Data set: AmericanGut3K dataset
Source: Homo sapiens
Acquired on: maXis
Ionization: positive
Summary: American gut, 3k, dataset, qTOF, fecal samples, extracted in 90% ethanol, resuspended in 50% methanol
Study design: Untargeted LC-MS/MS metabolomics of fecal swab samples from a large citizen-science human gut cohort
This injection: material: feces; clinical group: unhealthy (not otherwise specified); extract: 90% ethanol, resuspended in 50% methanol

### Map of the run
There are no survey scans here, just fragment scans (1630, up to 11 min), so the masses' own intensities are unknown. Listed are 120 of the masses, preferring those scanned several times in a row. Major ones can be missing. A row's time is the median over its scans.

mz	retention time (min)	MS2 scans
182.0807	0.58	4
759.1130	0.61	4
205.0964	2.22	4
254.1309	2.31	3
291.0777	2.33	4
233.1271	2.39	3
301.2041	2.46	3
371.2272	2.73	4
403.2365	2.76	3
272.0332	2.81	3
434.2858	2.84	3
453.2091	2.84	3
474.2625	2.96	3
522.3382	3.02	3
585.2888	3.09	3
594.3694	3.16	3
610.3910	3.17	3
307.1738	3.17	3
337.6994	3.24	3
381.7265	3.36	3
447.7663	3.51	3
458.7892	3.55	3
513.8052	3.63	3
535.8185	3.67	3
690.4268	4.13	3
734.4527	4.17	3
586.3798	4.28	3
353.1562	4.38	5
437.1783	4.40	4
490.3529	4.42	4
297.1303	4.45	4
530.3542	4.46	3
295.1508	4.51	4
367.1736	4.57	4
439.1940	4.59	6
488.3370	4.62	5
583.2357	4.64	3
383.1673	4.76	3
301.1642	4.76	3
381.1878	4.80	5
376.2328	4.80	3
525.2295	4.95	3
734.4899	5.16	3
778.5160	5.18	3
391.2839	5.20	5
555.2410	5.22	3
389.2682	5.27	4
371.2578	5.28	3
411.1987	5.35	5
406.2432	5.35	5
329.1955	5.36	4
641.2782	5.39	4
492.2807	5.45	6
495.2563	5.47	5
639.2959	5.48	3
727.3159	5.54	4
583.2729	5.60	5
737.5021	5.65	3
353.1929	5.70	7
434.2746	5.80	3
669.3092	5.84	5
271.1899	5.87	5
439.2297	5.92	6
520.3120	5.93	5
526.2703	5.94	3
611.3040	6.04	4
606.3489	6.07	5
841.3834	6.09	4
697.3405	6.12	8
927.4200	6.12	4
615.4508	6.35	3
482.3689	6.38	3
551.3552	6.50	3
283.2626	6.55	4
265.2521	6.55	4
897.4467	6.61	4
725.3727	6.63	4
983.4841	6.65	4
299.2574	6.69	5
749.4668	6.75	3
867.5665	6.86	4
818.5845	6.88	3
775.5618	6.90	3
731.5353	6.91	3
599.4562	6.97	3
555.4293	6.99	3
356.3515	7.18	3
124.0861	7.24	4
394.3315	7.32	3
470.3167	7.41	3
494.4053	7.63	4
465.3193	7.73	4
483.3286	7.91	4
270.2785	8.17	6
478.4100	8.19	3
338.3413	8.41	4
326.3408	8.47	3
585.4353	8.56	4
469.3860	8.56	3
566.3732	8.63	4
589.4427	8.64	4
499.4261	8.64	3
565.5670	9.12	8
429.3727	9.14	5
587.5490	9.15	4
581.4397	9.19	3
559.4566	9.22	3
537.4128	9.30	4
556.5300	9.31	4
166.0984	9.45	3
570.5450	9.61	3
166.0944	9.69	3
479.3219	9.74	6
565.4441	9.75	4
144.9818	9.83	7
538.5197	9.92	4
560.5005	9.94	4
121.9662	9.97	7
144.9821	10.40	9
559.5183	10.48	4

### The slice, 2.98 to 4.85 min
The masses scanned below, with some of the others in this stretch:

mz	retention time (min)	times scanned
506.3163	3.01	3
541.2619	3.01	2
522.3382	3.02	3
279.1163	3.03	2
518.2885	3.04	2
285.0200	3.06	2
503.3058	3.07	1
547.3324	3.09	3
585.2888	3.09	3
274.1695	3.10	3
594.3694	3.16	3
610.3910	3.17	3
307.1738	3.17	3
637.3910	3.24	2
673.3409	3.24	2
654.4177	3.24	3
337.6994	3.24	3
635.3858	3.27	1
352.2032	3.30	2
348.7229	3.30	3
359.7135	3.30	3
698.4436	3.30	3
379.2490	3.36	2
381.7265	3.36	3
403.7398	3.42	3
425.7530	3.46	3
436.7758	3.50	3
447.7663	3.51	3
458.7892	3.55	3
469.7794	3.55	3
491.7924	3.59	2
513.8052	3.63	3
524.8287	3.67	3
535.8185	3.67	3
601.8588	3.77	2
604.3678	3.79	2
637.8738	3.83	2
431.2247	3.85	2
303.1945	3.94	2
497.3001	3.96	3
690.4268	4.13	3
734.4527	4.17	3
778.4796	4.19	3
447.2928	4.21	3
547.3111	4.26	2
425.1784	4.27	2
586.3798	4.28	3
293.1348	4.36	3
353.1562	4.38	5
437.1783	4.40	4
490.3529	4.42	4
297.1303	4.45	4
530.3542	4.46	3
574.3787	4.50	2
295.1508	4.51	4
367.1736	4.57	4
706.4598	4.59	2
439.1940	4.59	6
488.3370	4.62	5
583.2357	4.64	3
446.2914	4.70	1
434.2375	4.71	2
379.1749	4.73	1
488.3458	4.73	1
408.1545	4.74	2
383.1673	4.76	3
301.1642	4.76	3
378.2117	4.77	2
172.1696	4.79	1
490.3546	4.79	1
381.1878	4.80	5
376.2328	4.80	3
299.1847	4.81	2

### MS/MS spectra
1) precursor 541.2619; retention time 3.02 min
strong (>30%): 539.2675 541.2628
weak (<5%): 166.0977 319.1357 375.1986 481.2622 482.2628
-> Best ion formula, uncertain: C22H46KO12+. A better scan would help confirm this.

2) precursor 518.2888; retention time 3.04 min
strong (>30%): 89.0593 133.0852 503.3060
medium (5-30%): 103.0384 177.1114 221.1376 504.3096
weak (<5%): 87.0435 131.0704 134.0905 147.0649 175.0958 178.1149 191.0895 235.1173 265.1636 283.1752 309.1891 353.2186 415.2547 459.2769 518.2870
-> By mass alone: 103.0384 C4H7O3+, 89.0593 C4H9O2+. Often a marker: 89.0593 (polyethylene glycol unit); isomers are possible.

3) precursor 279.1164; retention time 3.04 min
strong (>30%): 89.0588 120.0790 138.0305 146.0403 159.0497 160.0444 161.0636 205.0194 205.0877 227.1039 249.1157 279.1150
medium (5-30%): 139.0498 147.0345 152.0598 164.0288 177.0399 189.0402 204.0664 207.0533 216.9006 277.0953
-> By mass alone: 139.0498 C6H7N2O2+, 89.0588 C4H9O2+. Often a marker: 89.0588 (polyethylene glycol unit); isomers are possible.

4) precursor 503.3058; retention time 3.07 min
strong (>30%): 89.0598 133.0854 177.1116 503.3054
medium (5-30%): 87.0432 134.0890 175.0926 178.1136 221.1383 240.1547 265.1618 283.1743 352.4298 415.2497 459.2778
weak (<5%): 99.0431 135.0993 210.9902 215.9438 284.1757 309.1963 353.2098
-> Formula C22H46O12, ion [M+H]+. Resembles undecaethylene glycol (C(COCCOCCO)OCCOCCOCCOCCOCCOCCOCCOCCO) but not peak for peak; possibly an isomer. Class: Organooxygen compounds.
Annotated peaks: 503.3054 = C22H47O12+ precursor | 283.1743 = C12H27O7+ | 221.1383 = C10H21O5+ | 177.1116 = C8H17O4+ | 133.0854 = C6H13O3+ | 89.0598 = C4H9O2+ | 87.0432 = C4H7O2+

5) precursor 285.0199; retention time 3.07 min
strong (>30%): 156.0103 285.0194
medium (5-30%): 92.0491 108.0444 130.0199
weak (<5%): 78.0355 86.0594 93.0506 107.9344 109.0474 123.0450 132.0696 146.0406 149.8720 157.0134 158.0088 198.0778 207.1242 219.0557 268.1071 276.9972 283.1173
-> Likely Sulfachloropyridazine, Nc1ccc(S(=O)(=O)Nc2ccc(Cl)nn2)cc1 (C10H9ClN4O2S, [M+H]+). Class: Benzene and substituted derivatives.
Annotated peaks: 285.0194 = C10H10ClN4O2S+ precursor | 156.0103 = C6H6NO2S+ (*S(=O)(=O)c1ccc(N)cc1) | 108.0444 = C6H6NO+ loss of C4H4ClN3OS | 92.0491 = C6H6N+ (*c1ccc(N)cc1)
Candidates for C10H9ClN4O2S [M+H]+, with the chance of each: Sulfachloropyridazine, Nc1ccc(S(=O)(=O)Nc2ccc(Cl)nn2)cc1: 0.88 | Sulfaclozine, Nc1ccc(S(=O)(=O)Nc2cncc(Cl)n2)cc1: 0.04 | none of these: 0.08

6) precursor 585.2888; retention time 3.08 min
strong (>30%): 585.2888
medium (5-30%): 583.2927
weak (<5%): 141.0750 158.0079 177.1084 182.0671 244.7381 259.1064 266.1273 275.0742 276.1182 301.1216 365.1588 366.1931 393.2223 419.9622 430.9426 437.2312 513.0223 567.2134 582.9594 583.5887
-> Best ion formula, uncertain: C24H50KO13+. This ion alone may not settle the call.

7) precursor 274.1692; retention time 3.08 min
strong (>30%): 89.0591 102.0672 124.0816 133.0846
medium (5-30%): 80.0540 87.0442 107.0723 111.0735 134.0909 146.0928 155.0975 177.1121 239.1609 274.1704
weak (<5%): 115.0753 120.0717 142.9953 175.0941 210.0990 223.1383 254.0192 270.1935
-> Unknown.

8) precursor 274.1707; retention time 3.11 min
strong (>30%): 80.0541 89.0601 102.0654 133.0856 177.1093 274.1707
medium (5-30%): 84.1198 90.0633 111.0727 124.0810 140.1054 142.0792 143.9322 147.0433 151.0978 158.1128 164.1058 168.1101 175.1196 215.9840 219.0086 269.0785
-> By mass alone: 102.0654 C3H8N3O+.

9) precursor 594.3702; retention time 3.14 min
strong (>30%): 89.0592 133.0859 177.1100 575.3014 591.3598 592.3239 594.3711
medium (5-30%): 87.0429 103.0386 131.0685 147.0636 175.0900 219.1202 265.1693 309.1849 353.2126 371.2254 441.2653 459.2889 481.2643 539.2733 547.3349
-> Best ion formula, uncertain: C25H56NO14+. A better scan would help confirm this.

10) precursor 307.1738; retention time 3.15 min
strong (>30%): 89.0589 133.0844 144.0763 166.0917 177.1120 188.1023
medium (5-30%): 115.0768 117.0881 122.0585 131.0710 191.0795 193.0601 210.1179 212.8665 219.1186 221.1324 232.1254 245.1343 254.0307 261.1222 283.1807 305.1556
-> By mass alone: 89.0589 C4H9O2+. Often a marker: 89.0589 (polyethylene glycol unit); isomers are possible.

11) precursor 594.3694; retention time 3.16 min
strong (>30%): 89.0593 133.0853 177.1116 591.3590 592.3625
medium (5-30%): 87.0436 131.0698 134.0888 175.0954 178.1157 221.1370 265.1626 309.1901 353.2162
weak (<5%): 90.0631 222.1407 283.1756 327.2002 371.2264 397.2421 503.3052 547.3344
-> Likely formula C25H52O14 ([M+NH4]+, ion C25H56NO14+). Class: Organooxygen compounds.
Annotated peaks: 547.3344 = C24H51O13+ loss of CH5NO | 309.1901 = C14H29O7+ | 265.1626 = C12H25O6+ | 221.1370 = C10H21O5+ | 177.1116 = C8H17O4+ | 175.0954 = C8H15O4+ | 133.0853 = C6H13O3+ | 131.0698 = C6H11O3+ | 89.0593 = C4H9O2+ | 87.0436 = C4H7O2+
Candidates for C25H52O14 [M+NH4]+, with the chance of each: OCCOCCOCCOCCOCCOCCOCCOCCOCCOCCOCCOCCOCO (in silico): 0.08 | OCCOCCOCCOCCOCCOCCOCCOCCOCCOCCOCCOCC(O)CO (in silico): 0.05 | none of these: 0.87

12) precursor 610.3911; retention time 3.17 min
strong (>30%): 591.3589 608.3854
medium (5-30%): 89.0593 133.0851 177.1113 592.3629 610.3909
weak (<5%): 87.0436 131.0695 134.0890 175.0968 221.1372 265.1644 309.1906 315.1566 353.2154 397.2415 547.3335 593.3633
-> Likely HO-PEG13-OH, OCCOCCOCCOCCOCCOCCOCCOCCOCCOCCOCCOCCOCCO (C26H54O14, [M+NH4]+). The selected precursor is its M+2 isotope peak.

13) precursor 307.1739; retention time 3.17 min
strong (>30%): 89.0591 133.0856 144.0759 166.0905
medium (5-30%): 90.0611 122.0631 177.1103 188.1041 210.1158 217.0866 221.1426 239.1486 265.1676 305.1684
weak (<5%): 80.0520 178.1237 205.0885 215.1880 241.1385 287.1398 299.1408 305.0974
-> By mass alone: 144.0759 C5H10N3O2+, 89.0591 C4H9O2+. Often a marker: 89.0591 (polyethylene glycol unit); isomers are possible.

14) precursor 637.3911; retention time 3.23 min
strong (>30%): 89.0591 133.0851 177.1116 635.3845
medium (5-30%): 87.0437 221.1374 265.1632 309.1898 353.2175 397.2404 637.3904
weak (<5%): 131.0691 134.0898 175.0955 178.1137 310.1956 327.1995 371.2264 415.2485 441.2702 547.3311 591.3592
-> Tentatively HO-PEG14-OH, OCCOCCOCCOCCOCCOCCOCCOCCOCCOCCOCCOCCOCCOCCO (C28H58O15, [M+H]+). Class: Organooxygen compounds. The selected precursor is its M+2 isotope peak.

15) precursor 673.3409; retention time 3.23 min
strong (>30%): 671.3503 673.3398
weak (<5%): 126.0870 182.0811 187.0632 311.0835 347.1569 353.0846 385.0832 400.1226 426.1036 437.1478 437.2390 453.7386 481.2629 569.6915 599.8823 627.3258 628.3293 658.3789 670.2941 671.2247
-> Best ion formula, uncertain: C28H58KO15+. This ion alone may not settle the call.

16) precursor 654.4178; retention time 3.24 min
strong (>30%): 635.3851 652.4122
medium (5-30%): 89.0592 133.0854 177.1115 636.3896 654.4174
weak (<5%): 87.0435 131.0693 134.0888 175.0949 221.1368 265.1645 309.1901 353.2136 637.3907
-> Likely HO-PEG14-OH, OCCOCCOCCOCCOCCOCCOCCOCCOCCOCCOCCOCCOCCOCCO (C28H58O15, [M+NH4]+). Class: Organooxygen compounds. The selected precursor is its M+2 isotope peak.

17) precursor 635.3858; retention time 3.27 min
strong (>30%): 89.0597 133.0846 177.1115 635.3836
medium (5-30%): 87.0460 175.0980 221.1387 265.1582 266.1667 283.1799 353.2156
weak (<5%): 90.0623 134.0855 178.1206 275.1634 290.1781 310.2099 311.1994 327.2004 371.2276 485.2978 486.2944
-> Tentatively HO-PEG14-OH, OCCOCCOCCOCCOCCOCCOCCOCCOCCOCCOCCOCCOCCOCCO (C28H58O15, [M+H]+). Class: Organooxygen compounds.
Annotated peaks: 635.3836 = C28H59O15+ precursor | 485.2978 = C22H45O11+ loss of C6H14O4 | 371.2276 = C16H35O9+ | 353.2156 = C16H33O8+ | 327.2004 = C14H31O8+ | 311.1994 = C21H27O2+ | 275.1634 = C17H23O3+ | 266.1667 = C19H22O+• | 265.1582 = C19H21O+ | 221.1387 = C10H21O5+ | 177.1115 = C8H17O4+ | 133.0846 = C6H13O3+ | 89.0597 = C4H9O2+
Candidates for C28H58O15 [M+H]+, with the chance of each: HO-PEG14-OH, OCCOCCOCCOCCOCCOCCOCCOCCOCCOCCOCCOCCOCCOCCO: 0.58 | none of these: 0.42

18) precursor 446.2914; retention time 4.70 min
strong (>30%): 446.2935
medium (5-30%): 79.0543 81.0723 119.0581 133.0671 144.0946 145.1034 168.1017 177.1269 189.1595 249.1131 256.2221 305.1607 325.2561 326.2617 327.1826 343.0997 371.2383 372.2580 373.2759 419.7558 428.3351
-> By mass alone: 79.0543 C6H7+.

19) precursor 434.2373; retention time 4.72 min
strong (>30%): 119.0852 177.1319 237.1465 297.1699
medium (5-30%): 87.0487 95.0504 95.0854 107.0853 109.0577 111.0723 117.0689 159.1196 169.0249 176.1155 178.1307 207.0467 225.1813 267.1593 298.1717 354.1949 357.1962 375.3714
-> Best ion formula, uncertain: C20H36NO9+. A better scan would help confirm this.

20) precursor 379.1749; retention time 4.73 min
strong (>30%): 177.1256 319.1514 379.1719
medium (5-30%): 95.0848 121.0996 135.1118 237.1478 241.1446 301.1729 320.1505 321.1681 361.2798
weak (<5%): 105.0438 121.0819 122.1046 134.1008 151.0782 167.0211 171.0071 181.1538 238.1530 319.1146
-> Likely formula C18H28O7 ([M+Na]+, ion C18H28NaO7+). Class: Carboxylic acids and derivatives. A better scan would help confirm this.
Annotated peaks: 379.1719 = C18H28NaO7+ precursor | 319.1514 = C16H24NaO5+ loss of C2H4O2 | 319.1146 = C15H20NaO6+ loss of C3H8O | 237.1478 = C14H21O3+ loss of C4H7NaO4 | 177.1256 = C10H18NaO+ | 95.0848 = C7H11+

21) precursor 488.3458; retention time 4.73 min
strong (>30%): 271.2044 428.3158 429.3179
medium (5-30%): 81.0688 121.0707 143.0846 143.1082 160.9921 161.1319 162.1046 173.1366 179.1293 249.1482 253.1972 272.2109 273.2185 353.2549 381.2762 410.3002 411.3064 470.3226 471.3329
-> Neutral losses: C6H6 to 410.3002. By mass alone: 161.1319 C12H17+, 143.0846 C11H11+.

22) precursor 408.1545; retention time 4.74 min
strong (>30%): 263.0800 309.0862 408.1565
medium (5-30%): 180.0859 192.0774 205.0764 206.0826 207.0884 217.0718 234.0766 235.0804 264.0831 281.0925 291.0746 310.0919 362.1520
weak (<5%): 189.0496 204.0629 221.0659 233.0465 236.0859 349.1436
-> Likely formula C22H21N3O5 ([M+H]+, ion C22H22N3O5+).
Annotated peaks: 408.1565 = C22H22N3O5+ precursor | 309.0862 = C17H13N2O4+ loss of C5H9NO | 291.0746 = C17H11N2O3+ loss of C5H11NO2 | 281.0925 = C16H13N2O3+ loss of C6H9NO2 | 263.0800 = C16H11N2O2+ loss of C6H11NO3 | 234.0766 = C12H12NO4+ loss of C10H10N2O | 206.0826 = C14H10N2+• | 205.0764 = C14H9N2+ | 180.0859 = C6H14NO5+
Candidates for C22H21N3O5 [M+H]+, with the chance of each: CC(C)C(NC(=O)c1cc2c([nH]c3ccccc32)c(-c2ccc(CO)o2)n1)C(=O)O (in silico): 0.21 | none of these: 0.79

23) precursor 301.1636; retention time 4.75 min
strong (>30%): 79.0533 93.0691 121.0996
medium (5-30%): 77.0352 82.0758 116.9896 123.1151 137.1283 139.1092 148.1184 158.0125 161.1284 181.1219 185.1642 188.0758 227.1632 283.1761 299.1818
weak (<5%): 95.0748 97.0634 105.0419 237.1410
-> Best ion formula, uncertain: C15H25O6+. A better scan would help confirm this. Much of the strong signal is not assigned to this ion.

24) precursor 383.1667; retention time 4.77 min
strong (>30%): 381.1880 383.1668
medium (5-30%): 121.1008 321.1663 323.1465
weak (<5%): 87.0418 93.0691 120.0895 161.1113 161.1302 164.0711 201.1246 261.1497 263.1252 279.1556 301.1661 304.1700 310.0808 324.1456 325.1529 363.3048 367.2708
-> Likely formula C17H28O8 ([M+Na]+, ion C17H28NaO8+).

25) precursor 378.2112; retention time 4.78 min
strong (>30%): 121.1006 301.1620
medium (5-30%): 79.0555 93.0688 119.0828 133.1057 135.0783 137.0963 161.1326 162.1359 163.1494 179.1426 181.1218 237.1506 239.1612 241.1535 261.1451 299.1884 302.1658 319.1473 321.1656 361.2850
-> Elutes with scan 24, and the two masses fit one molecule, C17H28O8, as [M+Na]+ there and [M+NH4]+ here. So this ion is probably C17H32NO8+.
Annotated peaks: 301.1620 = C15H25O6+ loss of C2H7NO2 | 181.1218 = C11H17O2+ loss of C6H15NO6 | 179.1426 = C12H19O+ loss of C5H13NO7 | 161.1326 = C12H17+ | 137.0963 = C9H13O+ | 121.1006 = C9H13+ | 93.0688 = C7H9+

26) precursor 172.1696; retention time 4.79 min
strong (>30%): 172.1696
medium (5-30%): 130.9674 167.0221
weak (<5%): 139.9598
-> The ion is C10H22NO+.

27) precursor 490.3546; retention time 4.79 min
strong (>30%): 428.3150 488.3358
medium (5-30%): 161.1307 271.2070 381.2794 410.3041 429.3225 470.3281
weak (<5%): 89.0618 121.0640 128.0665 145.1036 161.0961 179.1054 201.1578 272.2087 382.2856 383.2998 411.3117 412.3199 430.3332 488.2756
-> Likely formula C29H47NO5 ([M+H]+, ion C29H48NO5+).

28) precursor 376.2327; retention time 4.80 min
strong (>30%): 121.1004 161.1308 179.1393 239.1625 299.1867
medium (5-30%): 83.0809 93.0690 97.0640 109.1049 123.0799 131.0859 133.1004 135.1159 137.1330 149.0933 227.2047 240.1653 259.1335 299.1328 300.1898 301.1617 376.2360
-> The ion is C18H34NO7+. A better scan would help confirm this.

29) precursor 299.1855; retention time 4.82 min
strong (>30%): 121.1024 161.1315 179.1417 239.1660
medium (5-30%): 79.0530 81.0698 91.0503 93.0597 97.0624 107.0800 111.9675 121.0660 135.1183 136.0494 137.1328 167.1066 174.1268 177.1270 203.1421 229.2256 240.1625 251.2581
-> Best ion formula, uncertain: C16H27O5+. A better scan would help confirm this.

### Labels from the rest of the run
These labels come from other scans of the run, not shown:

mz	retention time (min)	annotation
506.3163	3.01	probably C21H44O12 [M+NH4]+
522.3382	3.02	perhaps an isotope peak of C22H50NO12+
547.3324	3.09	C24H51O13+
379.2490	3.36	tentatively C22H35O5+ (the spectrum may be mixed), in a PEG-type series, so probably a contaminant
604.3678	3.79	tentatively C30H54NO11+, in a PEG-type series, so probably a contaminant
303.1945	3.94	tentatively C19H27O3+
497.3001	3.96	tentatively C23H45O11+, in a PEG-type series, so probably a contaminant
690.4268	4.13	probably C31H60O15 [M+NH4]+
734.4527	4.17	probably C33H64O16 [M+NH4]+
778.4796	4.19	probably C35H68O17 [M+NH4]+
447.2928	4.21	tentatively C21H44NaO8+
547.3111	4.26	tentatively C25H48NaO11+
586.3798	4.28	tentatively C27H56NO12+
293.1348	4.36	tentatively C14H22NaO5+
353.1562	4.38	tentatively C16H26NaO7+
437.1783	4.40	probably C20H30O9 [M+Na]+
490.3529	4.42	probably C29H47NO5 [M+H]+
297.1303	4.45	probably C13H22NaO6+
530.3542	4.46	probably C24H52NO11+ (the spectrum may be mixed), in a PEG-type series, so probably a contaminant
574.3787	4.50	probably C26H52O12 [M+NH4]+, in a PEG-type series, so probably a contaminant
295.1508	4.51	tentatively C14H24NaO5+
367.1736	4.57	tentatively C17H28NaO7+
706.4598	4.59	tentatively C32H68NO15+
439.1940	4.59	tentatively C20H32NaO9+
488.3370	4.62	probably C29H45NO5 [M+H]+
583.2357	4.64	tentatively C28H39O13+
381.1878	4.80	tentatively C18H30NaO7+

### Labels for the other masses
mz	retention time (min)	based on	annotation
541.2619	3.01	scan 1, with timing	probably [M+K]+ of the molecule that gives 503.3058 (tentatively undecaethylene glycol or an isomer), usually a lab contaminant
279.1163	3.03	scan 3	unassigned
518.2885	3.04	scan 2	unassigned
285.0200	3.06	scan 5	likely Sulfachloropyridazine, C10H9ClN4O2S [M+H]+, often an added standard
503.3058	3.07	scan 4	tentatively undecaethylene glycol or an isomer, C22H46O12 [M+H]+, usually a lab contaminant
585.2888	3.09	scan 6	tentatively C24H50KO13+, in a PEG-type series, so probably a contaminant
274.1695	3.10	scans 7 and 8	unassigned
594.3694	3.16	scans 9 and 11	probably C25H52O14 [M+NH4]+
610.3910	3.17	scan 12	perhaps an isotope peak of C26H58NO14+
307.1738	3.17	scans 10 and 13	unassigned
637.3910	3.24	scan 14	perhaps an isotope peak of C28H59O15+
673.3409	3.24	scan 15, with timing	probably [M+K]+ of the molecule that gives 635.3858 (tentatively HO-PEG14-OH), usually a lab contaminant
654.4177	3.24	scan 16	perhaps an isotope peak of C28H62NO15+
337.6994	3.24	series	likely a PEG-type polymer or detergent, in a series 44.026 Da apart in neutral mass
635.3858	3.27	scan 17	tentatively HO-PEG14-OH, C28H58O15 [M+H]+, usually a lab contaminant
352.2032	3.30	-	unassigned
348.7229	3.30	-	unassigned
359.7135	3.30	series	likely a PEG-type polymer or detergent, in a series 44.026 Da apart in neutral mass
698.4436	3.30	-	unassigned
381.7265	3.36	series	likely a PEG-type polymer or detergent, in a series 44.026 Da apart in neutral mass
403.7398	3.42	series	likely a PEG-type polymer or detergent, in a series 44.026 Da apart in neutral mass
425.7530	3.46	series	likely a PEG-type polymer or detergent, in a series 44.026 Da apart in neutral mass
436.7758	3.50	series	likely a PEG-type polymer or detergent, in a series 44.026 Da apart in neutral mass
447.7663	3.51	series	likely a PEG-type polymer or detergent, in a series 44.026 Da apart in neutral mass
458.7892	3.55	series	likely a PEG-type polymer or detergent, in a series 44.026 Da apart in neutral mass
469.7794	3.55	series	likely a PEG-type polymer or detergent, in a series 44.026 Da apart in neutral mass
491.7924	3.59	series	likely a PEG-type polymer or detergent, in a series 44.026 Da apart in neutral mass
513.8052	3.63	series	likely a PEG-type polymer or detergent, in a series 44.026 Da apart in neutral mass
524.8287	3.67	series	likely a PEG-type polymer or detergent, in a series 44.026 Da apart in neutral mass
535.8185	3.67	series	likely a PEG-type polymer or detergent, in a series 44.026 Da apart in neutral mass
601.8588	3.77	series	likely a PEG-type polymer or detergent, in a series 44.026 Da apart in neutral mass
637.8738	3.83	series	likely a PEG-type polymer or detergent, in a series 44.026 Da apart in neutral mass
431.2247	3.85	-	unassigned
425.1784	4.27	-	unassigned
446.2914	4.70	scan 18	unassigned
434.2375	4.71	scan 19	tentatively C20H36NO9+
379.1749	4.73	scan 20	probably C18H28O7 [M+Na]+
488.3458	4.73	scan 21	unassigned
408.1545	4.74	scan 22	probably C22H21N3O5 [M+H]+
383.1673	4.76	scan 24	probably C17H28O8 [M+Na]+
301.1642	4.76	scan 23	tentatively C15H25O6+ (the spectrum may be mixed)
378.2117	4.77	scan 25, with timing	probably [M+NH4]+ of the molecule that gives 383.1673 (C17H28O8)
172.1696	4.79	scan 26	probably C10H22NO+
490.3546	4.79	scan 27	probably C29H47NO5 [M+H]+
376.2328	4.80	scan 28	probably C18H34NO7+
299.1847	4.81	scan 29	tentatively C16H27O5+

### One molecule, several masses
- At 3.07 min, 2 masses probably come from one molecule, tentatively undecaethylene glycol or an isomer (C22H46O12), usually a lab contaminant: 503.3058 [M+H]+ and 541.2619 [M+K]+.
- At 3.27 min, 2 masses probably come from one molecule, tentatively HO-PEG14-OH (C28H58O15), usually a lab contaminant: 635.3858 [M+H]+ and 673.3409 [M+K]+.
- At 4.76 min, 2 masses probably come from one molecule, C17H28O8: 383.1673 [M+Na]+ and 378.2117 [M+NH4]+.